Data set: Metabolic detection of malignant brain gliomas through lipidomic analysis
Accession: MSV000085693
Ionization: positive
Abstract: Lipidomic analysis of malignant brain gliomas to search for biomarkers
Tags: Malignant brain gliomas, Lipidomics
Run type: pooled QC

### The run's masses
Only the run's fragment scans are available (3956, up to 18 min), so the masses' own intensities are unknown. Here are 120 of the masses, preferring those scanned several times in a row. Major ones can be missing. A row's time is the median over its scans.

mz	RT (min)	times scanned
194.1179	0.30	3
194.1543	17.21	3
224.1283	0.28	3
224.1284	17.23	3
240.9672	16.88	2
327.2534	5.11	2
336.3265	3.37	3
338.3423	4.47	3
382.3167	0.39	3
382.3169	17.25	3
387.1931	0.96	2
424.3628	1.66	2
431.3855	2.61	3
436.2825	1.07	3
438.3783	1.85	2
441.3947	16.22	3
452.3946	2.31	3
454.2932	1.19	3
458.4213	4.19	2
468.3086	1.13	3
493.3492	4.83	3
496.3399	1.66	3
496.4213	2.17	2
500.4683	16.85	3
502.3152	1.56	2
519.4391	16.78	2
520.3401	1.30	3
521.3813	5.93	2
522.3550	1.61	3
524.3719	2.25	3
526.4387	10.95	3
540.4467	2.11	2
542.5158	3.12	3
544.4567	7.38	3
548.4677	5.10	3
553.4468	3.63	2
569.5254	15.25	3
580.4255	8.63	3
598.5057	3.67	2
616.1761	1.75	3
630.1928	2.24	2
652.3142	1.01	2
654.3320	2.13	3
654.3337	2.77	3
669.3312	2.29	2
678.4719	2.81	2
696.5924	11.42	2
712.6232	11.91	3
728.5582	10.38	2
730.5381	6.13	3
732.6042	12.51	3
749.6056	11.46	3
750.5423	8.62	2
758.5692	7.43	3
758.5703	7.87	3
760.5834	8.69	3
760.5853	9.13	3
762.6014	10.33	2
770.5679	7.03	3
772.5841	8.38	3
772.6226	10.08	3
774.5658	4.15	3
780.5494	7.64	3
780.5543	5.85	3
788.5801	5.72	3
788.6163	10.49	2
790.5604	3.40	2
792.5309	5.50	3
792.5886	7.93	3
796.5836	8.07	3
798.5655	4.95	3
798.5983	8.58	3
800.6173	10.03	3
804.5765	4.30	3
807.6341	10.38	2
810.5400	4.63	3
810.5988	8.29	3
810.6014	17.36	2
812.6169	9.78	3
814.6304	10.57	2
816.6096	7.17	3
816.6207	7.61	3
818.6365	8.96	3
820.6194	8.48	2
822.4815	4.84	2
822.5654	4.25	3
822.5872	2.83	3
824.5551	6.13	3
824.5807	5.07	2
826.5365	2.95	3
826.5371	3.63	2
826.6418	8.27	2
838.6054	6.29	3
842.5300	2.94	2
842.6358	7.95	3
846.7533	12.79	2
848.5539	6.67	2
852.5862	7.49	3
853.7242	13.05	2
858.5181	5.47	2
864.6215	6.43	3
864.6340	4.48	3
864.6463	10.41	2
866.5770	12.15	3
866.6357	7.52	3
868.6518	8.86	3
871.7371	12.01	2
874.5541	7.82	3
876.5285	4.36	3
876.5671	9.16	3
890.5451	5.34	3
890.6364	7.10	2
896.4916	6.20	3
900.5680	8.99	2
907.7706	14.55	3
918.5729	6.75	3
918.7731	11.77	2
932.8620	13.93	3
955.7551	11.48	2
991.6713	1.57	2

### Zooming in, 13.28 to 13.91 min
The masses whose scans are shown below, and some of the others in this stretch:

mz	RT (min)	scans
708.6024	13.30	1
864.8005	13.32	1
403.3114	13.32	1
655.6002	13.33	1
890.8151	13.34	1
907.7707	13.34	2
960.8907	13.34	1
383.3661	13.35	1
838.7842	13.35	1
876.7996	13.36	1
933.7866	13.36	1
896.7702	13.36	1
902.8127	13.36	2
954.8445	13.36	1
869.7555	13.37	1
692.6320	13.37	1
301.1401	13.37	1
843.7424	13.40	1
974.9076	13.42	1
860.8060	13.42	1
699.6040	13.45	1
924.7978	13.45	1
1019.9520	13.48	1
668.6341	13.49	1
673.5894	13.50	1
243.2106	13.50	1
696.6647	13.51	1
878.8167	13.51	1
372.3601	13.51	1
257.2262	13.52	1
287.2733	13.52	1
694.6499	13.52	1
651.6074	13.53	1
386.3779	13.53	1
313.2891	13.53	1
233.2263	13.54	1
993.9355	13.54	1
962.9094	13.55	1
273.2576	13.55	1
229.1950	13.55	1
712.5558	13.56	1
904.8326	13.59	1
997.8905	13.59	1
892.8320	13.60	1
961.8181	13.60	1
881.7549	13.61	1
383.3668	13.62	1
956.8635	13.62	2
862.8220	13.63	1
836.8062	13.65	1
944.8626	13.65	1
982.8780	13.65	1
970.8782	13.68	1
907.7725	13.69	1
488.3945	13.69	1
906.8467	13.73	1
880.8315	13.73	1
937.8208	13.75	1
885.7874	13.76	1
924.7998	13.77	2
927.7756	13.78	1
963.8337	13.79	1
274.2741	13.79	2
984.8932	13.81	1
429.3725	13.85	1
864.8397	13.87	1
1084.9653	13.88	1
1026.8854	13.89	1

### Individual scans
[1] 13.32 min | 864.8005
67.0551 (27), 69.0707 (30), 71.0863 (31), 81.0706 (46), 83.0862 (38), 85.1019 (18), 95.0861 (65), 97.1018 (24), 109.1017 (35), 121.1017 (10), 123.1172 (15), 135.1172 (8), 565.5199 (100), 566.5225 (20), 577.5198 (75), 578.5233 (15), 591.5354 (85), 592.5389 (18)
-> triacylglycerol; TG 51:1; C54H102O6; [M+NH4]+. Only the total of carbons and double bonds is known.

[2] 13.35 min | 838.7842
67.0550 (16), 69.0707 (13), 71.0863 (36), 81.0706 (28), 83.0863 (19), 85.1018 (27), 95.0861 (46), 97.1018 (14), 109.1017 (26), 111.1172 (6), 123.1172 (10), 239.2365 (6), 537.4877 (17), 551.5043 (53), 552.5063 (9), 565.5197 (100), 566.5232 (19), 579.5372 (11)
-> Lipid: TG 49:0 (C52H100O6, [M+NH4]+). Only the total of carbons and double bonds is known.

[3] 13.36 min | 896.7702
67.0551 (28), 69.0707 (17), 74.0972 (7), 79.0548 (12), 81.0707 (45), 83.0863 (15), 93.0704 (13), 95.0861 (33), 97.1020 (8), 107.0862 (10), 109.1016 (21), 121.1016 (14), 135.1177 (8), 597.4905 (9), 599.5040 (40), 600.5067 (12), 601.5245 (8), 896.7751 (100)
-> Composition C57H102NO6+; not identified further. Class: Glycerolipids.

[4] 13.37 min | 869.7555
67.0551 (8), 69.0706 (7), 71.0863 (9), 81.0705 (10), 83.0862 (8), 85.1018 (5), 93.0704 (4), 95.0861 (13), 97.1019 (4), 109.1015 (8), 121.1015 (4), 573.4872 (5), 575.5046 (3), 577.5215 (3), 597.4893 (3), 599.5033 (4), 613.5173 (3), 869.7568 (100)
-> Appears at about the same time as scan 1, and the two masses fit one molecule, C54H102O6, as [M+NH4]+ there and [M+Na]+ here. That would make the ion C54H102NaO6+.

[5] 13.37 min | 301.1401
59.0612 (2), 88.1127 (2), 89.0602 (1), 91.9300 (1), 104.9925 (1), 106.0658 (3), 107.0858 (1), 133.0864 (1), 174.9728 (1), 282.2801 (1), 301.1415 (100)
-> Best ion formula, uncertain: C16H22NaO4+. A better scan would help confirm this.

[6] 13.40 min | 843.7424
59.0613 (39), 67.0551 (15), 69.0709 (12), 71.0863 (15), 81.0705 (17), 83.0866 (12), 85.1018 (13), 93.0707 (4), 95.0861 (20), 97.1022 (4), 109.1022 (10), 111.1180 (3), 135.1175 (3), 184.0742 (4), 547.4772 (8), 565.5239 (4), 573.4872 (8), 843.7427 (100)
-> Elutes with scan 2, and the two masses fit one molecule, C52H100O6, as [M+NH4]+ there and [M+Na]+ here. That would make the ion C52H100NaO6+.

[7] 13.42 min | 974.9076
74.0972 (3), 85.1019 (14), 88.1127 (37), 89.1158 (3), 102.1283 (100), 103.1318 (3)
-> Fragments with one fitting formula: 102.1283 C6H16N+, 88.1127 C5H14N+, 85.1019 C6H13+.

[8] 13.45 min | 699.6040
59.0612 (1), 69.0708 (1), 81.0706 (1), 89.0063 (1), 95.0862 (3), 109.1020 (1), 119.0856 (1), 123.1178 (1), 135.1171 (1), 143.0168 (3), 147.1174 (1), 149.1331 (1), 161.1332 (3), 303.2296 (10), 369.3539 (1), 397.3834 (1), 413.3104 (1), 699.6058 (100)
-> Tentatively SE 29:1/18:2, CCCCCC=CCC=CCCCCCCCC(=O)OC1CCC2(C)C(=CCC3C2CCC2(C)C(C(C)CCC(CC)C(C)C)CCC32)C1 or a related isomer (C47H80O2, [M+Na]+).
Possible structures for C47H80O2 [M+Na]+ (probability): SE 29:1/18:2, CCCCCC=CCC=CCCCCCCCC(=O)OC1CCC2(C)C(=CCC3C2CCC2(C)C(C(C)CCC(CC)C(C)C)CCC32)C1 0.38; not listed 0.62

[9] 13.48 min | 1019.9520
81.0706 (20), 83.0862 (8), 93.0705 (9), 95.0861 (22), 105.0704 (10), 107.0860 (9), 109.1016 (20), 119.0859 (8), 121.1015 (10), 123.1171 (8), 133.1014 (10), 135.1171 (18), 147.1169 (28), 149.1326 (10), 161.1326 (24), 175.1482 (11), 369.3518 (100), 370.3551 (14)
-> Fragments with one fitting formula: 161.1326 C12H17+, 147.1169 C11H15+, 109.1016 C8H13+, 95.0861 C7H11+, 81.0706 C6H9+.

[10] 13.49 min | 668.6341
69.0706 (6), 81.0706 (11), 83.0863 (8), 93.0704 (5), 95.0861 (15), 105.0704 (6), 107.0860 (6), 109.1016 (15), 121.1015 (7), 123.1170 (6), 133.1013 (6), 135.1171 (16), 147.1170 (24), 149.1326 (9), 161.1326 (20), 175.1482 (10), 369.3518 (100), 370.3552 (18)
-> [M+NH4]+ of CE 18:1, C45H78O2 (rule-based lipid annotation). Double-bond position and branching are not determined.

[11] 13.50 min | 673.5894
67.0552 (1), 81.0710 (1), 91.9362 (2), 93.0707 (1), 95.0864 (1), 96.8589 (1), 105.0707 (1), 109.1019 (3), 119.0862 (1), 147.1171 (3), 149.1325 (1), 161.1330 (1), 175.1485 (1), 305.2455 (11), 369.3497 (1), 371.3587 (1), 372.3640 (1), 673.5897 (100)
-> Appears at about the same time as scan 10, and the two masses fit one molecule, C45H78O2, as [M+NH4]+ there and [M+Na]+ here. That would make the ion C45H78NaO2+.

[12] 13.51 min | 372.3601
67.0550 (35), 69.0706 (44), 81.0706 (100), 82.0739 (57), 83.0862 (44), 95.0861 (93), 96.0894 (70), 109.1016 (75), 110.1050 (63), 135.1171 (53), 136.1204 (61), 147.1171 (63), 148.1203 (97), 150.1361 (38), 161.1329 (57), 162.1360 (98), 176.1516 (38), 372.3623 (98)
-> Fragments with one fitting formula: 161.1329 C12H17+, 147.1171 C11H15+, 109.1016 C8H13+, 95.0861 C7H11+, 81.0706 C6H9+.

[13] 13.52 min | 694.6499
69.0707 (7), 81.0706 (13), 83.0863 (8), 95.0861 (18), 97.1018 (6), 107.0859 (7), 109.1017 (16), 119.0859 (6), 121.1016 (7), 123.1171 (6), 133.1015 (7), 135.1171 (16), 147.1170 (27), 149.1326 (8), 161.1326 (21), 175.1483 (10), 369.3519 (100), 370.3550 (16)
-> Appears at about the same time as scan 8, and the two masses fit one molecule, C47H80O2, as [M+Na]+ there and [M+NH4]+ here. Lipid: CE 20:2 (C47H80O2, [M+NH4]+). Double-bond position and branching are not determined.

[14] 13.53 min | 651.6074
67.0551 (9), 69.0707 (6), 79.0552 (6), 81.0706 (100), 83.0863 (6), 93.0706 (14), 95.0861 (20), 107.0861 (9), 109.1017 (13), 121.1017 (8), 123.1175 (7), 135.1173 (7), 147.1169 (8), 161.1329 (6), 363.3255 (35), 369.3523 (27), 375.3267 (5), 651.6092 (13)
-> Elutes with scan 10, and together they fit one molecule, C45H78O2, as [M+NH4]+ there and [M+H]+ here. A weak lead: CE 18:1, C45H78O2, [M+H]+.

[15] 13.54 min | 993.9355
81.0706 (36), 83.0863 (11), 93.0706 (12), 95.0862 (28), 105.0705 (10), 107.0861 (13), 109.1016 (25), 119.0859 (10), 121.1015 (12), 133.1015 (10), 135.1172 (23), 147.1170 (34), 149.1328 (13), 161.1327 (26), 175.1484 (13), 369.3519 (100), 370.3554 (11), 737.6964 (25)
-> Fragments with one fitting formula: 161.1327 C12H17+, 147.1170 C11H15+, 109.1016 C8H13+, 95.0862 C7H11+, 81.0706 C6H9+.

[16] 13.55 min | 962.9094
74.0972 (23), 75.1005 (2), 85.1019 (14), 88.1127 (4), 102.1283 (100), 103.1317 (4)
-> Best ion formula, uncertain: C61H120NO6+. A better scan would help confirm this.

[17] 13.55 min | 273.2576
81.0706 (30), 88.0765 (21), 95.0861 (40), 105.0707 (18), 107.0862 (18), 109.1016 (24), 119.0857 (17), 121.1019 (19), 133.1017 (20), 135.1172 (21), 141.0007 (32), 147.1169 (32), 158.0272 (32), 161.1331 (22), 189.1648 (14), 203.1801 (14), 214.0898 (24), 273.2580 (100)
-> Fragments with one fitting formula: 161.1331 C12H17+, 147.1169 C11H15+, 109.1016 C8H13+, 95.0861 C7H11+, 81.0706 C6H9+.

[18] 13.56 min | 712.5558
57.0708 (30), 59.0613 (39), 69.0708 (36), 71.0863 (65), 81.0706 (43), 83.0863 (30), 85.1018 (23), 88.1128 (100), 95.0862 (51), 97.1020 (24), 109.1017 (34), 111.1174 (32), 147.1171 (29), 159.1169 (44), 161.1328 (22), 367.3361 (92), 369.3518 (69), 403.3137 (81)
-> Fragments with one fitting formula: 159.1169 C12H15+, 95.0862 C7H11+, 88.1128 C5H14N+, 81.0706 C6H9+, 71.0863 C5H11+.

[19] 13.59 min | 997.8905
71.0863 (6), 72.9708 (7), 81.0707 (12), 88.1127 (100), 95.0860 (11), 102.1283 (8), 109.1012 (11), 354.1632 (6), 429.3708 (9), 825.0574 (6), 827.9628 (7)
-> Best ion formula, uncertain: C63H117N2O6+. Another ion of the same compound would help confirm this.

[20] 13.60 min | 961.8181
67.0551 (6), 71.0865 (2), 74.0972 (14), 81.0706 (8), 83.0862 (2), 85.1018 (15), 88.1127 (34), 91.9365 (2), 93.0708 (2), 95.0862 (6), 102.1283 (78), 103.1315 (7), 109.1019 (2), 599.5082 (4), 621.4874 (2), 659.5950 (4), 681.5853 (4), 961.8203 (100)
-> Composition C61H110NaO6+; not identified further. Much of the strong signal is not assigned to this ion.

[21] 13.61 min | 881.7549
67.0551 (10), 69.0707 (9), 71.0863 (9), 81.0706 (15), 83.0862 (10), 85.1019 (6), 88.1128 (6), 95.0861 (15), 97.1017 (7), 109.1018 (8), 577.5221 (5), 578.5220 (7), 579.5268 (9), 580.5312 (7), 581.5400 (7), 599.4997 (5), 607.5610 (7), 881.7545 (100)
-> Best ion formula, uncertain: C55H102NaO6+.

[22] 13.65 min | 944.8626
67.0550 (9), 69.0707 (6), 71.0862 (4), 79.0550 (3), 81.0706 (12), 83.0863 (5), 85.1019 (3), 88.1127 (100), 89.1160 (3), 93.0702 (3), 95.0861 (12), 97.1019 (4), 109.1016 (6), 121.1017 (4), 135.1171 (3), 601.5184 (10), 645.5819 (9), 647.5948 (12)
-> Composition C60H114NO6+; not identified further.

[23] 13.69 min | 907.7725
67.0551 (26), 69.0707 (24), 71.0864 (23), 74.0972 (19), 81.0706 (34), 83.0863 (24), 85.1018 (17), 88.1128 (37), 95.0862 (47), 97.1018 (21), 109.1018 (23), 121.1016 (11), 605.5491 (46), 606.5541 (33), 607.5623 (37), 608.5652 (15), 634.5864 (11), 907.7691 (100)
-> Fragments with one fitting formula: 95.0862 C7H11+, 88.1128 C5H14N+, 81.0706 C6H9+, 69.0707 C5H9+, 67.0551 C5H7+.

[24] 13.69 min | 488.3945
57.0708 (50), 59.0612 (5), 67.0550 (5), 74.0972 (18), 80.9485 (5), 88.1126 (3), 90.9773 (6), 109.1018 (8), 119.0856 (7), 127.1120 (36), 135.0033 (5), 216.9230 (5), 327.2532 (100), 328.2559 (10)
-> Best ion formula, uncertain: C27H54NO6+.

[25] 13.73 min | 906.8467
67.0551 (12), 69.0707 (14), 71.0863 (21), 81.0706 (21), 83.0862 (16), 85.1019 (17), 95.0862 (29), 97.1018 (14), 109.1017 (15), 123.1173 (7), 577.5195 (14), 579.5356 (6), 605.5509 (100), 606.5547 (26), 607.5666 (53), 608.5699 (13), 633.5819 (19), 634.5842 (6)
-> triacylglycerol; TG 54:1; C57H108O6; [M+NH4]+. Sum composition; the individual chains are not resolved.

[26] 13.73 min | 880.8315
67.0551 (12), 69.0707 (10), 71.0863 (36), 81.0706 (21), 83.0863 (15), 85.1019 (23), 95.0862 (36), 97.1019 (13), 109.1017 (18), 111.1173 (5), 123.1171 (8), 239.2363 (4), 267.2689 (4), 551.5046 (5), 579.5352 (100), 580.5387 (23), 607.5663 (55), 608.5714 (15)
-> [M+NH4]+ of TG 52:0, C55H106O6 (rule-based lipid annotation). Only the total of carbons and double bonds is known.

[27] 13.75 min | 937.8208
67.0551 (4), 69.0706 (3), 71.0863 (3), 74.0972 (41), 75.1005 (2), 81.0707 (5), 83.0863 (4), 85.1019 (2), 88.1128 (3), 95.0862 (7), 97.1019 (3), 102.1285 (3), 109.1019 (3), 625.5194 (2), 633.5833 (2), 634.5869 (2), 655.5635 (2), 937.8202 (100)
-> Best ion formula, uncertain: C59H110NaO6+. A better scan would help confirm this.

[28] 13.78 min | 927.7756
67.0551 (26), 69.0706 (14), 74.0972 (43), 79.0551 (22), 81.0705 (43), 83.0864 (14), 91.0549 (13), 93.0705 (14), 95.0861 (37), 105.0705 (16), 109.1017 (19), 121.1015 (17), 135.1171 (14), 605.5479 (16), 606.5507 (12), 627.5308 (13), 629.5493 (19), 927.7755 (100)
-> Appears at about the same time as scan 25, and together they fit one molecule, C57H108O6, as [M+NH4]+ there and [M+K]+ here. The ion is then C57H108KO6+.

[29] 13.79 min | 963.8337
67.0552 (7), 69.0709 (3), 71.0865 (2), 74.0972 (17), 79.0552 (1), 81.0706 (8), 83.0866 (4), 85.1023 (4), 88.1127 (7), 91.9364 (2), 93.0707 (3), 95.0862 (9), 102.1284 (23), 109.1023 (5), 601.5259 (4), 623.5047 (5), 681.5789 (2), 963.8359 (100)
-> Best ion formula, uncertain: C61H112NaO6+.

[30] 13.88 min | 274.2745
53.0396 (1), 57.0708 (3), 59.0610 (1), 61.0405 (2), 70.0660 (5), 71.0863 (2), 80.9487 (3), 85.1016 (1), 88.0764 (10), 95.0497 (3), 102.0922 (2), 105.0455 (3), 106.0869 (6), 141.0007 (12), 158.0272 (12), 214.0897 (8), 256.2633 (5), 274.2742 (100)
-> Composition C16H36NO2+; not identified further.

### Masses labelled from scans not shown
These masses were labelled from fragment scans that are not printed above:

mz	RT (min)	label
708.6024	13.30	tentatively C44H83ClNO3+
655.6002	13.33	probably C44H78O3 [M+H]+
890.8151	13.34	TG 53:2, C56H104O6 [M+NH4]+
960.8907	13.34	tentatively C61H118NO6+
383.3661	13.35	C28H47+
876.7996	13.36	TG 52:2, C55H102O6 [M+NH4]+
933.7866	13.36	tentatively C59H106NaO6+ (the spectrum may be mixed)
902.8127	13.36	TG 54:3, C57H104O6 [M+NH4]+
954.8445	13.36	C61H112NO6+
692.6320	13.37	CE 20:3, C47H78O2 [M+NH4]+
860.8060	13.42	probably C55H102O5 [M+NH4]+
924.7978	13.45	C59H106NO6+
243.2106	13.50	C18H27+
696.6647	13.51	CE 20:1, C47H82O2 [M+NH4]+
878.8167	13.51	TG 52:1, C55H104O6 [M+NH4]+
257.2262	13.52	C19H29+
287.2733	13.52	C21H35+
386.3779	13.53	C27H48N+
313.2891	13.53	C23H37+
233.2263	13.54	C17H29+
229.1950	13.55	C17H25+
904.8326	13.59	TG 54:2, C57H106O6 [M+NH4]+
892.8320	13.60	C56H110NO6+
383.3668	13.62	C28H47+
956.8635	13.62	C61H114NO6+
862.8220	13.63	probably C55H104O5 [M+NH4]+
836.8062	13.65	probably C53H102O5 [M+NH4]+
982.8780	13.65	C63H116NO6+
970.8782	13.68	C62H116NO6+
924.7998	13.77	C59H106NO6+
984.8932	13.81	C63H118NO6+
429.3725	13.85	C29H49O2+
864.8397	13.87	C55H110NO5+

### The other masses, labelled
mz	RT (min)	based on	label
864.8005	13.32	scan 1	TG 51:1, C54H102O6 [M+NH4]+
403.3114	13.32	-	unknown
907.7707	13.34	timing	probably [M+Na]+ of the molecule that gives 902.8127 (TG 54:3)
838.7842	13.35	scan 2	TG 49:0, C52H100O6 [M+NH4]+
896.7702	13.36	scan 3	C57H102NO6+
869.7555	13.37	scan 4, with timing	probably [M+Na]+ of the molecule that gives 864.8005 (TG 51:1)
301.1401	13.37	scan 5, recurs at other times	tentatively C16H22NaO4+ (perhaps background, or a peak's tail)
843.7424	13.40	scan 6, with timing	probably [M+Na]+ of the molecule that gives 838.7842 (TG 49:0)
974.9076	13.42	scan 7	unknown
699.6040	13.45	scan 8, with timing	probably [M+Na]+ of the molecule that gives 694.6499 (CE 20:2)
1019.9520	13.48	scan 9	unknown
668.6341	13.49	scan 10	CE 18:1, C45H78O2 [M+NH4]+
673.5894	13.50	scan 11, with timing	probably [M+Na]+ of the molecule that gives 668.6341 (CE 18:1)
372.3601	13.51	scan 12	unknown
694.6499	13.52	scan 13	CE 20:2, C47H80O2 [M+NH4]+
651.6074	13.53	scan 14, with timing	probably [M+H]+ of the molecule that gives 668.6341 (CE 18:1)
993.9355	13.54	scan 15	unknown
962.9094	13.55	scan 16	tentatively C61H120NO6+
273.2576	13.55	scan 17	unknown
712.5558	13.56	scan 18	unknown
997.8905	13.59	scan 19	tentatively C63H117N2O6+
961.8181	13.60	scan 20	probably C61H110NaO6+ (the spectrum may be mixed)
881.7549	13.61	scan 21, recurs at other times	tentatively C55H102NaO6+ (perhaps background, or a peak's tail)
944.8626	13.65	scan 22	C60H114NO6+
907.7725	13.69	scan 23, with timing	probably [M+2Na-H]+ of the molecule that gives 880.8315 (TG 52:0)
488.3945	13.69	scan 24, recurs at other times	tentatively C27H54NO6+ (perhaps background, or a peak's tail)
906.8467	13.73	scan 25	TG 54:1, C57H108O6 [M+NH4]+
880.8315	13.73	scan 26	TG 52:0, C55H106O6 [M+NH4]+
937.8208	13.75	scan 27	tentatively C59H110NaO6+
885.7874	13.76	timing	probably [M+Na]+ of the molecule that gives 880.8315 (TG 52:0)
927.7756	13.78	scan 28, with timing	probably [M+K]+ of the molecule that gives 906.8467 (TG 54:1)
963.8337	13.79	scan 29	tentatively C61H112NaO6+
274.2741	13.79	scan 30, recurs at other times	probably C16H36NO2+ (perhaps background, or a peak's tail)
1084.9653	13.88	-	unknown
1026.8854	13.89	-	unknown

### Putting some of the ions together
- At 13.32 min, 2 masses probably come from one molecule, TG 51:1 (C54H102O6): 864.8005 [M+NH4]+ and 869.7555 [M+Na]+.
- At 13.35 min, 2 masses probably come from one molecule, TG 49:0 (C52H100O6): 838.7842 [M+NH4]+ and 843.7424 [M+Na]+.
- At 13.36 min, 2 masses probably come from one molecule, TG 54:3 (C57H104O6): 902.8127 [M+NH4]+ and 907.7707 [M+Na]+.
- At 13.49 min, 3 masses probably come from one molecule, CE 18:1 (C45H78O2): 668.6341 [M+NH4]+, 651.6074 [M+H]+ and 673.5894 [M+Na]+.
- At 13.52 min, 2 masses probably come from one molecule, CE 20:2 (C47H80O2): 694.6499 [M+NH4]+ and 699.6040 [M+Na]+.
- At 13.73 min, 2 masses probably come from one molecule, TG 54:1 (C57H108O6): 906.8467 [M+NH4]+ and 927.7756 [M+K]+.
- At 13.73 min, 3 masses probably come from one molecule, TG 52:0 (C55H106O6): 880.8315 [M+NH4]+, 885.7874 [M+Na]+ and 907.7725 [M+2Na-H]+.